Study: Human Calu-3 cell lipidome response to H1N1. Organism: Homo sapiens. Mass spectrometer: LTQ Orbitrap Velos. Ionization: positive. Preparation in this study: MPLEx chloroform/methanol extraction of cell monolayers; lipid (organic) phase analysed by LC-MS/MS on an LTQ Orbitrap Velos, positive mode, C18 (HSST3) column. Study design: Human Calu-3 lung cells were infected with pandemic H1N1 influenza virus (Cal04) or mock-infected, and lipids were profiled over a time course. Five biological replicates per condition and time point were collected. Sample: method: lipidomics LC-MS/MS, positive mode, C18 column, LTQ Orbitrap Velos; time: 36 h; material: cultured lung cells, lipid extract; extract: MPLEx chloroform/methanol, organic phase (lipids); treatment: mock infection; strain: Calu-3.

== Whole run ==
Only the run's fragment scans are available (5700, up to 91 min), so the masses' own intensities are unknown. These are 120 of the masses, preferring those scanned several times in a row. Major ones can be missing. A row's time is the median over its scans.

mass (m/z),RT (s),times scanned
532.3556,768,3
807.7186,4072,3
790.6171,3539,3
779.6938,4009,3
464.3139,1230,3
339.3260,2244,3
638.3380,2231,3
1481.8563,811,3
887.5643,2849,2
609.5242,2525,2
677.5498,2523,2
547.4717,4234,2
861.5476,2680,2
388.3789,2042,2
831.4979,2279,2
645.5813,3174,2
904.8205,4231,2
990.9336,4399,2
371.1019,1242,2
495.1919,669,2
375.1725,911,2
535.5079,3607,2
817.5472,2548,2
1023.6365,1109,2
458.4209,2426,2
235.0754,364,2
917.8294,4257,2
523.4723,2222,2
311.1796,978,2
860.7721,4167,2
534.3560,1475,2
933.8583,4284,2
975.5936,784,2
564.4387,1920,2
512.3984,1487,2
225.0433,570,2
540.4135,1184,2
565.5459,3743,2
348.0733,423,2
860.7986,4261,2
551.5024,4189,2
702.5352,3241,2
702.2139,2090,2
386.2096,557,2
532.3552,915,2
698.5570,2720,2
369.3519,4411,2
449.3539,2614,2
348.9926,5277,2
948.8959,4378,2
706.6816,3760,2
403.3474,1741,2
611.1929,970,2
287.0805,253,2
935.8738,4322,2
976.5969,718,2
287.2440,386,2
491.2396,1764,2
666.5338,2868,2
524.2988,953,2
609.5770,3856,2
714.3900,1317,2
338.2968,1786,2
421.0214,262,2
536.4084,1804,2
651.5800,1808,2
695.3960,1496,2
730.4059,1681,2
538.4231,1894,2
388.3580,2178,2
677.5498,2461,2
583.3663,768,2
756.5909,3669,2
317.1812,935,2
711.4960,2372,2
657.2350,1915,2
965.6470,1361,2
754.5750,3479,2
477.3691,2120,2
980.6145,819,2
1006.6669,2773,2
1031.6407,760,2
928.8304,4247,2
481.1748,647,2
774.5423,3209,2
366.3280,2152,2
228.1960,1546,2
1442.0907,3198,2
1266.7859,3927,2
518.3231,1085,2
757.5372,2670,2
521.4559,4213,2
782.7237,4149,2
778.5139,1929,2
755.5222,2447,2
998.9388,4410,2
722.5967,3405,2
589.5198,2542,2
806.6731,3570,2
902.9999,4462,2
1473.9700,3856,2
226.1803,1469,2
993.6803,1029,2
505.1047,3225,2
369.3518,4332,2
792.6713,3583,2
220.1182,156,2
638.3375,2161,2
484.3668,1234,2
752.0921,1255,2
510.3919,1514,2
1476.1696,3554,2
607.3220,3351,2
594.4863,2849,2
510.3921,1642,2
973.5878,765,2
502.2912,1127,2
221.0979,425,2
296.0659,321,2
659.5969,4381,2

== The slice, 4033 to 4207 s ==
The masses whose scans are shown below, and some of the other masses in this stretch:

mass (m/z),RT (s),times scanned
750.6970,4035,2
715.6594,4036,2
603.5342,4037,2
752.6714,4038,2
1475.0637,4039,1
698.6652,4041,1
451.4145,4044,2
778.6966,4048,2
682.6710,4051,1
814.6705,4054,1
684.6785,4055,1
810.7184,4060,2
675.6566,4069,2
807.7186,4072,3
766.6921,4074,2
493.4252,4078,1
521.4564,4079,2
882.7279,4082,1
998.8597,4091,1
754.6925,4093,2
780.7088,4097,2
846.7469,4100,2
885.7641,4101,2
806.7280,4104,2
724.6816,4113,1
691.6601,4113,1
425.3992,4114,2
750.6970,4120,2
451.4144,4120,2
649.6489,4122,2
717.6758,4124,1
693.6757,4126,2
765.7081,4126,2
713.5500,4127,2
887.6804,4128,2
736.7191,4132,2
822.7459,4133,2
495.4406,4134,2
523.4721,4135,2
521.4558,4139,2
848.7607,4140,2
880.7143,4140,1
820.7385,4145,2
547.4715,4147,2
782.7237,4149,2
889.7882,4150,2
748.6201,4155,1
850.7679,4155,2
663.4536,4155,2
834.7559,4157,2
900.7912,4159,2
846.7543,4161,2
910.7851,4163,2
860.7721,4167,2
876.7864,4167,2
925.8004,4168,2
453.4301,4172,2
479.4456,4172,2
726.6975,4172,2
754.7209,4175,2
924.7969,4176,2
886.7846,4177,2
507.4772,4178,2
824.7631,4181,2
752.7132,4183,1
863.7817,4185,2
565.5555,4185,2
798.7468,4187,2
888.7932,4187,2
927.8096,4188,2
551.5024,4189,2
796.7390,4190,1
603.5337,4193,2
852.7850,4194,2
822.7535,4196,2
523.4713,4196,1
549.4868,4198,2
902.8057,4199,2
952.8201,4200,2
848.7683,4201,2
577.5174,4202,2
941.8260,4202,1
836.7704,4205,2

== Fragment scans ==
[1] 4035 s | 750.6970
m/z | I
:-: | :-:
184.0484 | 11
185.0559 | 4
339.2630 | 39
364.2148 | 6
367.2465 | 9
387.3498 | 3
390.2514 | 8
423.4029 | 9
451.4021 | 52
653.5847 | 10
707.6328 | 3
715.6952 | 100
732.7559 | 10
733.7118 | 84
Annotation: Tentative composition C47H92NO5+. A better scan would help confirm this. Much of the strong signal is not assigned to this ion.

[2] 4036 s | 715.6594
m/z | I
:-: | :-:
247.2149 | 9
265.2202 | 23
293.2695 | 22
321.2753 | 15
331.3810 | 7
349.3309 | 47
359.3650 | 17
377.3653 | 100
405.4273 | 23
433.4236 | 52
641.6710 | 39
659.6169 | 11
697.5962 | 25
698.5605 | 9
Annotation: The ion is C47H87O4+. A better scan would help confirm this.

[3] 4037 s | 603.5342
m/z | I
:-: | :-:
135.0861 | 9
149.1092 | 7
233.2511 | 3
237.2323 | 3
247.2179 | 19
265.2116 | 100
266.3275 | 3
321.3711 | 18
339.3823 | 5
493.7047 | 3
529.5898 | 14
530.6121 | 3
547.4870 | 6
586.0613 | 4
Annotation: The ion is C39H71O4+. A better scan would help confirm this.

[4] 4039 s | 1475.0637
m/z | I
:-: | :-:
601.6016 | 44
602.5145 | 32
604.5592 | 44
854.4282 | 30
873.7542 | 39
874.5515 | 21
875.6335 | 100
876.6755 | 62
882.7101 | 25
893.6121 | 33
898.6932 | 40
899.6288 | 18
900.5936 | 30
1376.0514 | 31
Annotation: Tentative composition C81H154NO17P2+. This ion alone may not settle the call. Much of the strong signal is not assigned to this ion.

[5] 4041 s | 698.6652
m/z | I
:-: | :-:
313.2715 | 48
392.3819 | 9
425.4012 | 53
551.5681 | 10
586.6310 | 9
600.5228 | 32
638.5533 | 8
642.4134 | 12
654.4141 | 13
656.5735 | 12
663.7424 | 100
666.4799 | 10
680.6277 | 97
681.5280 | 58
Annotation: Tentative composition C43H88NO5+.

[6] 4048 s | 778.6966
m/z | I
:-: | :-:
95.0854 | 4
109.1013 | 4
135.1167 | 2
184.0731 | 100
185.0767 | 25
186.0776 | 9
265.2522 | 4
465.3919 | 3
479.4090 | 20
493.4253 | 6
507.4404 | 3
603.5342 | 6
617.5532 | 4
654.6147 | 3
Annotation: triacylglycerol; TG 45:2; C48H88O6; [M+NH4]+. Sum composition; the individual chains are not resolved.
Peaks:
  603.5342 = C39H71O4+
  493.4253 = C31H57O4+
  479.4090 = C30H55O4+
  109.1013 = C8H13+

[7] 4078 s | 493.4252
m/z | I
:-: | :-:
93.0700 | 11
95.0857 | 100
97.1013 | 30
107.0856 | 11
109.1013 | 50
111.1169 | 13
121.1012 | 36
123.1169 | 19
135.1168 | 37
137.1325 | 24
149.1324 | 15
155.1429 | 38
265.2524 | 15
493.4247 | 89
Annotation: The ion is C31H57O4+. Estimated probability 0.98.
Peaks:
  493.4247 = C31H57O4+ precursor
  265.2524 = C18H33O+
  155.1429 = C10H19O+
  149.1324 = C11H17+
  137.1325 = C10H17+
  135.1168 = C10H15+
  123.1169 = C9H15+
  121.1012 = C9H13+
  111.1169 = C8H15+
  109.1013 = C8H13+
  107.0856 = C8H11+
  97.1013 = C7H13+
  95.0857 = C7H11+
  93.0700 = C7H9+

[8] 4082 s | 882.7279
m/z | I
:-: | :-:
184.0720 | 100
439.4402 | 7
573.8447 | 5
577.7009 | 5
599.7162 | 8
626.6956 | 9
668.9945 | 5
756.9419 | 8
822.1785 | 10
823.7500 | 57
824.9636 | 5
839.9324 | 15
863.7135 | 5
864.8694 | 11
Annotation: [M+H]+ of PC O-44:3, C52H100NO7P (rule-based lipid annotation).

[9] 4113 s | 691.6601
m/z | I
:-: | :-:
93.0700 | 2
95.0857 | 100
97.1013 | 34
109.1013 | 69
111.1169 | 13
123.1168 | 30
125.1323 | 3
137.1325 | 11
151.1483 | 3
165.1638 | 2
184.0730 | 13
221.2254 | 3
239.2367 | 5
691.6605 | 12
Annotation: Tentative formulas, best first: C45H87O4+ 0.84. If right, neutral C45H86O4, [M+H]+. Under C45H87O4+: fragments: 239.2367 C16H31O+, 137.1325 C10H17+, 123.1168 C9H15+, 111.1169 C8H15+, 109.1013 C8H13+, 97.1013 C7H13+, 95.0857 C7H11+. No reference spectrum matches.

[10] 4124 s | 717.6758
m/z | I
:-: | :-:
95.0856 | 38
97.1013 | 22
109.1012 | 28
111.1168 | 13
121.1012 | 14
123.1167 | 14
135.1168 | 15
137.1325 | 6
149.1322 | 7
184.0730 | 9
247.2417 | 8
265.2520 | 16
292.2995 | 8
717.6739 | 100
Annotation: Tentative composition C47H89O4+. Estimated probability 0.64. Likely class: Glycerolipids.
Peaks:
  717.6739 = C47H89O4+ precursor
  265.2520 = C18H33O+
  247.2417 = C18H31+
  149.1322 = C11H17+
  137.1325 = C10H17+
  135.1168 = C10H15+
  123.1167 = C9H15+
  121.1012 = C9H13+
  111.1168 = C8H15+
  109.1012 = C8H13+
  97.1013 = C7H13+
  95.0856 = C7H11+

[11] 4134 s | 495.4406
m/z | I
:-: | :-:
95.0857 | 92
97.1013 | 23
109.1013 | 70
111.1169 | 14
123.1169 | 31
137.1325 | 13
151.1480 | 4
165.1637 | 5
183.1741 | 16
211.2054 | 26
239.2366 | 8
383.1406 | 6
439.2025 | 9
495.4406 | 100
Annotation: The ion is C31H59O4+. Estimated probability 0.98.
Peaks:
  495.4406 = C31H59O4+ precursor
  239.2366 = C16H31O+
  211.2054 = C14H27O+
  183.1741 = C12H23O+
  165.1637 = C12H21+
  151.1480 = C11H19+
  137.1325 = C10H17+
  123.1169 = C9H15+
  111.1169 = C8H15+
  109.1013 = C8H13+
  97.1013 = C7H13+
  95.0857 = C7H11+

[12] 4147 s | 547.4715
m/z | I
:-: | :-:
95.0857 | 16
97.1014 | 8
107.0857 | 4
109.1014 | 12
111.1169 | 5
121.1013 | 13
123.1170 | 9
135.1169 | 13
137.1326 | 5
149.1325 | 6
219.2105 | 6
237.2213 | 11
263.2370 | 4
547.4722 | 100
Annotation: The ion is C35H63O4+. Estimated probability 0.97.
Peaks:
  547.4722 = C35H63O4+ precursor
  263.2370 = C18H31O+
  237.2213 = C16H29O+
  219.2105 = C16H27+
  149.1325 = C11H17+
  137.1326 = C10H17+
  135.1169 = C10H15+
  123.1170 = C9H15+
  121.1013 = C9H13+
  111.1169 = C8H15+
  109.1014 = C8H13+
  107.0857 = C8H11+
  97.1014 = C7H13+
  95.0857 = C7H11+

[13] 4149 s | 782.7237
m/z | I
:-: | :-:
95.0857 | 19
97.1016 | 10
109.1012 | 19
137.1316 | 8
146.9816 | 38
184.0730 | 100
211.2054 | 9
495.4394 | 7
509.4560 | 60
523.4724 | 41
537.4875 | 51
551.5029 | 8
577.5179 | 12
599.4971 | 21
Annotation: Lipid: TG 45:0 (C48H92O6, [M+NH4]+). Sum composition; the individual chains are not resolved.
Peaks:
  551.5029 = C35H67O4+
  537.4875 = C34H65O4+
  523.4724 = C33H63O4+
  509.4560 = C32H61O4+
  495.4394 = C31H59O4+
  211.2054 = C14H27O+
  137.1316 = C10H17+
  109.1012 = C8H13+
  97.1016 = C7H13+
  95.0857 = C7H11+

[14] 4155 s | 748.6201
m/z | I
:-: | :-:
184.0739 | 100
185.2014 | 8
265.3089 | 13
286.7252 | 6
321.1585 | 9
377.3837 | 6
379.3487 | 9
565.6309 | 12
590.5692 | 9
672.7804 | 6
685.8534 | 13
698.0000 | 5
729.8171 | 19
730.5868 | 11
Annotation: ether phosphatidylcholine; PC O-34:0; C42H86NO7P; [M+H]+.
Peaks:
  565.6309 = C39H81O+
  184.0739 = C5H15NO4P+

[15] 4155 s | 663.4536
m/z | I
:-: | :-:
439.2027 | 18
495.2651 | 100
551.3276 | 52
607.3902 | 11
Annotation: [M+H]+, C42H63O4P, CC(C)(C)c1ccc(OP(=O)(Oc2ccc(C(C)(C)C)cc2C(C)(C)C)Oc2ccc(C(C)(C)C)cc2C(C)(C)C)c(C(C)(C)C)c1, Tris(2,4-di-tert-butylphenyl)phosphate [level 2].
Peaks:
  607.3902 = C38H56O4P+ (C4H8 lost)
  551.3276 = C34H48O4P+
  495.2651 = C30H40O4P+
  439.2027 = C26H32O4P+

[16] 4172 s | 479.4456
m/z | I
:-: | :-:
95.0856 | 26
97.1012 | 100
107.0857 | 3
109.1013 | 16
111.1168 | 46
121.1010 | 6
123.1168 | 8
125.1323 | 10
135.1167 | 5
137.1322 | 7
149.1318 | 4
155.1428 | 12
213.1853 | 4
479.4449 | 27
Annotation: Tentative composition C31H59O3+. Estimated probability 0.82.
Peaks:
  479.4449 = C31H59O3+ precursor
  213.1853 = C13H25O2+
  155.1428 = C10H19O+
  149.1318 = C11H17+
  137.1322 = C10H17+
  135.1167 = C10H15+
  125.1323 = C9H17+
  123.1168 = C9H15+
  121.1010 = C9H13+
  111.1168 = C8H15+
  109.1013 = C8H13+
  97.1012 = C7H13+
  95.0856 = C7H11+

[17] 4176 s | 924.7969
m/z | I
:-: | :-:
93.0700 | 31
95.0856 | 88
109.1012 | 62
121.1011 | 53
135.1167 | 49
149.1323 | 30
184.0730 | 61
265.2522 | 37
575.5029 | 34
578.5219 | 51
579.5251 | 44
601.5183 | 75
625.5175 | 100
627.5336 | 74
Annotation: Lipid: TG 56:6 (C59H102O6, [M+NH4]+). Sum composition; the individual chains are not resolved.
Peaks:
  627.5336 = C41H71O4+
  625.5175 = C41H69O4+
  601.5183 = C39H69O4+
  575.5029 = C37H67O4+
  265.2522 = C18H33O+
  149.1323 = C11H17+
  135.1167 = C10H15+
  121.1011 = C9H13+
  109.1012 = C8H13+
  95.0856 = C7H11+
  93.0700 = C7H9+

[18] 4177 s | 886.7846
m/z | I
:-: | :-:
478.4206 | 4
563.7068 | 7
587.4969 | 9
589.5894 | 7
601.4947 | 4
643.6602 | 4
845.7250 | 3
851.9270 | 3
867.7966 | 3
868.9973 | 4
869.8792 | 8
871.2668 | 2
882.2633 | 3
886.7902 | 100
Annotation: Tentative composition C56H104NO6+.

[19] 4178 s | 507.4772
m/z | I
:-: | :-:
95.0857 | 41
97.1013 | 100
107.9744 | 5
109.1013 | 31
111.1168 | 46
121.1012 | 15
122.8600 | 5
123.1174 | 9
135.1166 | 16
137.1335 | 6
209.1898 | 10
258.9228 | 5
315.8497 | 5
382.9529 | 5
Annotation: Tentative formulas, best first: C33H63O3+ 0.81. If right, neutral C33H62O3, [M+H]+. Under C33H63O3+: fragments: 209.1898 C14H25O+, 135.1166 C10H15+, 123.1174 C9H15+, 121.1012 C9H13+, 111.1168 C8H15+, 109.1013 C8H13+, 97.1013 C7H13+, 95.0857 C7H11+. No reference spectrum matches.

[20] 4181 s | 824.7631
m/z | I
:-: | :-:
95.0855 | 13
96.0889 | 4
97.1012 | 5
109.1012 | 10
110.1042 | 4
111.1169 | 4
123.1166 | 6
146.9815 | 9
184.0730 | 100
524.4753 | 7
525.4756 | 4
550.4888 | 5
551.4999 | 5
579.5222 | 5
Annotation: Small ions: 123.1166 C9H15+, 109.1012 C8H13+, 97.1012 C7H13+, 95.0855 C7H11+. No formula scored well. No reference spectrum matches.

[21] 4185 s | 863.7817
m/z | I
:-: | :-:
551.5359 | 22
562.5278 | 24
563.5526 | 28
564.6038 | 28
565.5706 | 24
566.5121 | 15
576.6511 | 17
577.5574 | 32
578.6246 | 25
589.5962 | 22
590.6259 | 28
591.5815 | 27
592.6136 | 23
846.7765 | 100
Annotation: Tentative composition C53H103N2O6+. This ion alone may not settle the call. Estimated probability 0.81.
Peaks:
  846.7765 = C53H102N2O5+•
  591.5815 = C38H75N2O2+
  590.6259 = C40H80NO+
  578.6246 = C39H80NO+
  577.5574 = C38H73O3+
  566.5121 = C35H68NO4+
  563.5526 = C36H71N2O2+

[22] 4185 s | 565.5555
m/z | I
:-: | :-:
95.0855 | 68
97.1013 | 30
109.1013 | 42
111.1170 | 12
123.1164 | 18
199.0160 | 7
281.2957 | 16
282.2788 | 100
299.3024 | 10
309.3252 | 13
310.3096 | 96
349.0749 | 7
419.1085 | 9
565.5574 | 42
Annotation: Small ions: 123.1164 C9H15+, 111.1170 C8H15+, 109.1013 C8H13+, 97.1013 C7H13+, 95.0855 C7H11+. No formula scored well. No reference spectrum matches.

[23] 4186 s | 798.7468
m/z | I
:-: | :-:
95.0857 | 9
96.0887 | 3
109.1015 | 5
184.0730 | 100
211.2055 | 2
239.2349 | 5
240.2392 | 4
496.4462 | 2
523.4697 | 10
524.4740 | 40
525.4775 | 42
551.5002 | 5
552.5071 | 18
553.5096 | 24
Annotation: Small ions: 109.1015 C8H13+, 95.0857 C7H11+. No formula scored well. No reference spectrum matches.

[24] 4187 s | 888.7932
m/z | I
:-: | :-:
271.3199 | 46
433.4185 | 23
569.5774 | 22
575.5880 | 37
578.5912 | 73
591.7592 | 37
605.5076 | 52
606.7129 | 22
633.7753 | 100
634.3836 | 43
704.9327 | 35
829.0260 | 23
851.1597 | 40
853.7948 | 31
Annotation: Tentative composition C56H104NO6+. The selected precursor is its M+2 isotope peak.

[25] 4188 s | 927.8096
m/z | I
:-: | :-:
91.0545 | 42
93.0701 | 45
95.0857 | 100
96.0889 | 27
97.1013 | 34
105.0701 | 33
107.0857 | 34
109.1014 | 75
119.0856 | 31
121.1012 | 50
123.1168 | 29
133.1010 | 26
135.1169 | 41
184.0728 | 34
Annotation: Small ions: 135.1169 C10H15+, 133.1010 C10H13+, 123.1168 C9H15+, 121.1012 C9H13+, 119.0856 C9H11+, 109.1014 C8H13+, 107.0857 C8H11+, 105.0701 C8H9+, 97.1013 C7H13+, 95.0857 C7H11+, 93.0701 C7H9+, 91.0545 C7H7+. No formula scored well. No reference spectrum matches.

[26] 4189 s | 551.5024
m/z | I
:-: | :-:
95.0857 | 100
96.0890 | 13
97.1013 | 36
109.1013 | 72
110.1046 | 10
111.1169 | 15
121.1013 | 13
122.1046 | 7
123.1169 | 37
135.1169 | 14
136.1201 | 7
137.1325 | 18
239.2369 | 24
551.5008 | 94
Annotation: Tentative formulas, best first: C35H67O4+ 0.69. Under C35H67O4+: assigned ions: 239.2369 C16H31O+, 137.1325 C10H17+, 135.1169 C10H15+, 123.1169 C9H15+, 121.1013 C9H13+, 111.1169 C8H15+, 109.1013 C8H13+, 97.1013 C7H13+, 95.0857 C7H11+. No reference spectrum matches. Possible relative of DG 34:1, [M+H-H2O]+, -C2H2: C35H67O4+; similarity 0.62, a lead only.

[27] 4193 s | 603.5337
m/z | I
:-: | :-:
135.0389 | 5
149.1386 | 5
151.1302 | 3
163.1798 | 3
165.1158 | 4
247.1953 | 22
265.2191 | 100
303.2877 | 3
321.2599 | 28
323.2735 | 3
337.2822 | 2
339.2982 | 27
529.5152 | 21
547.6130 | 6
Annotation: The ion is C39H71O4+. A better scan would help confirm this.

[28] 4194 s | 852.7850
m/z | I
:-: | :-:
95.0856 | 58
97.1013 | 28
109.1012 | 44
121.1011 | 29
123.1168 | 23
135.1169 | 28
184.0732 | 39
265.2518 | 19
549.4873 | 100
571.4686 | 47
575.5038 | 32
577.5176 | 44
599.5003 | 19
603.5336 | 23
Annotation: Small ions: 135.1169 C10H15+, 123.1168 C9H15+, 121.1011 C9H13+, 109.1012 C8H13+, 97.1013 C7H13+, 95.0856 C7H11+. No formula scored well. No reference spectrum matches.

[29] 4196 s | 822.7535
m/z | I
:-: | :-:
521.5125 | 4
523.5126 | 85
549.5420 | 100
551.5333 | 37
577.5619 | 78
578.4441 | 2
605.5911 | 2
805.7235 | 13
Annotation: The ion is C51H100NO6+. A better scan would help confirm this.

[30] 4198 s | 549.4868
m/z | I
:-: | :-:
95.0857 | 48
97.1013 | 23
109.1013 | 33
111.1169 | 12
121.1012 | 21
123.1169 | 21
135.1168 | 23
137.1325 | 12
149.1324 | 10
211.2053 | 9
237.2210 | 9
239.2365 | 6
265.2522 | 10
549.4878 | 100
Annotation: C35H65O4+; most likely C35H66O5 as [M+H-H2O]+. No structure assigned. Estimated probability 0.92.
Peaks:
  549.4878 = C35H65O4+ precursor
  265.2522 = C18H33O+
  239.2365 = C16H31O+
  237.2210 = C16H29O+
  211.2053 = C14H27O+
  149.1324 = C11H17+
  137.1325 = C10H17+
  135.1168 = C10H15+
  123.1169 = C9H15+
  121.1012 = C9H13+
  111.1169 = C8H15+
  109.1013 = C8H13+
  97.1013 = C7H13+
  95.0857 = C7H11+

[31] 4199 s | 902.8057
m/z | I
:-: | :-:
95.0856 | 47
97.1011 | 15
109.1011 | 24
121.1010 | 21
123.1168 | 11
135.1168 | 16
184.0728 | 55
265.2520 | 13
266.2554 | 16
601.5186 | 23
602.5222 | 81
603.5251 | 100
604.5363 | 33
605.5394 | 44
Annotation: Small ions: 135.1168 C10H15+, 123.1168 C9H15+, 121.1010 C9H13+, 109.1011 C8H13+, 97.1011 C7H13+, 95.0856 C7H11+. No formula scored well. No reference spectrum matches.

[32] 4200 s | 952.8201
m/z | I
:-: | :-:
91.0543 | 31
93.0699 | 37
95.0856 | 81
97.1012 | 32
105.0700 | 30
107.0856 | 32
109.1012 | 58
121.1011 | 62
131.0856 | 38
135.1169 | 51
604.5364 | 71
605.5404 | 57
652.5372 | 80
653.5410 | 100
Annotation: The ion is C61H108NO6+. The selected precursor is its M+2 isotope peak. Estimated probability 0.90.

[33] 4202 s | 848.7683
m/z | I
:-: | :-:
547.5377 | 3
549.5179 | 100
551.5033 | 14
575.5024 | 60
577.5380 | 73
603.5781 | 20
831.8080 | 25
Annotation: Level 3: TG 50:2 | C53H98O6 | [M+NH4]+.
Peaks:
  575.5024 = C37H67O4+
  551.5033 = C35H67O4+

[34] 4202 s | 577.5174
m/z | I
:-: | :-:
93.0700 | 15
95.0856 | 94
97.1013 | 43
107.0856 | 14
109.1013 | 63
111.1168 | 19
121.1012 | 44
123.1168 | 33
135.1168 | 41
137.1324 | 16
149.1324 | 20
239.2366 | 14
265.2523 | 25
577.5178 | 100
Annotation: The ion is C37H69O4+. Estimated probability 1.00. Likely class: Glycerolipids.
Peaks:
  577.5178 = C37H69O4+ precursor
  265.2523 = C18H33O+
  239.2366 = C16H31O+
  149.1324 = C11H17+
  137.1324 = C10H17+
  135.1168 = C10H15+
  123.1168 = C9H15+
  121.1012 = C9H13+
  111.1168 = C8H15+
  109.1013 = C8H13+
  107.0856 = C8H11+
  97.1013 = C7H13+
  95.0856 = C7H11+
  93.0700 = C7H9+

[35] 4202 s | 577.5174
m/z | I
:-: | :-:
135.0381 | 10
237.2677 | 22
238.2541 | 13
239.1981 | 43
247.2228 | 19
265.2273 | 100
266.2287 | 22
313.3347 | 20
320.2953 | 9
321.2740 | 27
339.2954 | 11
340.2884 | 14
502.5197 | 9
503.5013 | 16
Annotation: The ion is C37H69O4+. A better scan would help confirm this.

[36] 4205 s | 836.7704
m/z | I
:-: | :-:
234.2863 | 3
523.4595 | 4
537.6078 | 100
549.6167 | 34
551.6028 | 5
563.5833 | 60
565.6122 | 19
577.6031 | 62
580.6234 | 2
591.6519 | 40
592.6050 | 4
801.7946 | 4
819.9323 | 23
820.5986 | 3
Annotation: The ion is C52H102NO6+. A better scan would help confirm this.

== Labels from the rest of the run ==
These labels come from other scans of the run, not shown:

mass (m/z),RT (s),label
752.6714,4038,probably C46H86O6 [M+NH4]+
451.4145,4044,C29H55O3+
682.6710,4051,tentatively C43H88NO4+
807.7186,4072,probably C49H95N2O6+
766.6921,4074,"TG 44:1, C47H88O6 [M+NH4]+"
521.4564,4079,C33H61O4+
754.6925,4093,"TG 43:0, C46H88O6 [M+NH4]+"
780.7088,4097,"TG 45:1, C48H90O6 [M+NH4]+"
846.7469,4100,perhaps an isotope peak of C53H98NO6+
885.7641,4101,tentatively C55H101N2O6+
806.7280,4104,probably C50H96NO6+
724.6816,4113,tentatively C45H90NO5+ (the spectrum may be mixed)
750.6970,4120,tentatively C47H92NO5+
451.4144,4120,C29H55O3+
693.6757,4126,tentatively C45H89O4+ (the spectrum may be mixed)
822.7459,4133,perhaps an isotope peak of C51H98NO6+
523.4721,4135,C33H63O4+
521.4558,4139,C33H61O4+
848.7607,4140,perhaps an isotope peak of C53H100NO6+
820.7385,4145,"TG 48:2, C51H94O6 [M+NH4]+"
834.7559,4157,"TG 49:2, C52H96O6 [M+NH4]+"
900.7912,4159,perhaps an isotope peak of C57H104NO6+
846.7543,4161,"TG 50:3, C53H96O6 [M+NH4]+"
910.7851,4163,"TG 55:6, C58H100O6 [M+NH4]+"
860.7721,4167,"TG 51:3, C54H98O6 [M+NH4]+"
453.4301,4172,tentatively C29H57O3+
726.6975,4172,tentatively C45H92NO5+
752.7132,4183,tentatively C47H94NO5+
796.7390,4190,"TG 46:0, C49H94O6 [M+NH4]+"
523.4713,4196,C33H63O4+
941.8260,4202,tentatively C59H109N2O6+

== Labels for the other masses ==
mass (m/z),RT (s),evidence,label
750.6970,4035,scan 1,tentatively C47H92NO5+ (the spectrum may be mixed)
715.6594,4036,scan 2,probably C47H87O4+
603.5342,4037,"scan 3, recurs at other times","probably C39H71O4+ (perhaps background, or a peak's tail)"
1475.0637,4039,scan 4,tentatively C81H154NO17P2+ (the spectrum may be mixed)
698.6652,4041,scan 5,tentatively C43H88NO5+
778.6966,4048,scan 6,"TG 45:2, C48H88O6 [M+NH4]+"
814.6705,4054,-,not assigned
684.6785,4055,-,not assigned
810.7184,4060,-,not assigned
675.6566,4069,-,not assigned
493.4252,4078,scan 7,C31H57O4+
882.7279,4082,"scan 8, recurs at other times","PC O-44:3, C52H100NO7P [M+H]+ (perhaps background, or a peak's tail)"
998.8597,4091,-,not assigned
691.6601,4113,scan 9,not assigned
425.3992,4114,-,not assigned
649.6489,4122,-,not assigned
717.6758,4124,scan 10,tentatively C47H89O4+
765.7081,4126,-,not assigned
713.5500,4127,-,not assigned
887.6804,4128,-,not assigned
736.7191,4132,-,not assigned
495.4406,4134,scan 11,C31H59O4+
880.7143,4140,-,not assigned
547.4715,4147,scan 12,C35H63O4+
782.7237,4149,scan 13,"TG 45:0, C48H92O6 [M+NH4]+"
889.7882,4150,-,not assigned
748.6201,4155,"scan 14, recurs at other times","PC O-34:0, C42H86NO7P [M+H]+ (perhaps background, or a peak's tail)"
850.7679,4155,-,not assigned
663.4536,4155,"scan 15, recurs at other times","putatively Tris(2,4-di-tert-butylphenyl)phosphate, C42H63O4P [M+H]+, usually a lab contaminant (perhaps background, or a peak's tail)"
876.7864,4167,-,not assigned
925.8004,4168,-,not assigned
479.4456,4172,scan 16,tentatively C31H59O3+
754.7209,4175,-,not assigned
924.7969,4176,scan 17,"TG 56:6, C59H102O6 [M+NH4]+"
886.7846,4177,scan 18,tentatively C56H104NO6+
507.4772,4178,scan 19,not assigned
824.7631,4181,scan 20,not assigned
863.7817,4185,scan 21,tentatively C53H103N2O6+
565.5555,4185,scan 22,not assigned
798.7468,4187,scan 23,not assigned
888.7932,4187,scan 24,perhaps an isotope peak of C56H104NO6+
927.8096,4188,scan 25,not assigned
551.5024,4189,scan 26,not assigned
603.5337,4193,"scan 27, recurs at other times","probably C39H71O4+ (perhaps background, or a peak's tail)"
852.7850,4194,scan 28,not assigned
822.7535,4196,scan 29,probably C51H100NO6+
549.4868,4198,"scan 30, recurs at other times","probably C35H66O5 [M+H-H2O]+ (perhaps background, or a peak's tail)"
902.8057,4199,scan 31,not assigned
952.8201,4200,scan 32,perhaps an isotope peak of C61H108NO6+
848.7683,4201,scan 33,"TG 50:2, C53H98O6 [M+NH4]+"
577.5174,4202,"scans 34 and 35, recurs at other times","C37H69O4+ (perhaps background, or a peak's tail)"
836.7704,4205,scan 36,probably C52H102NO6+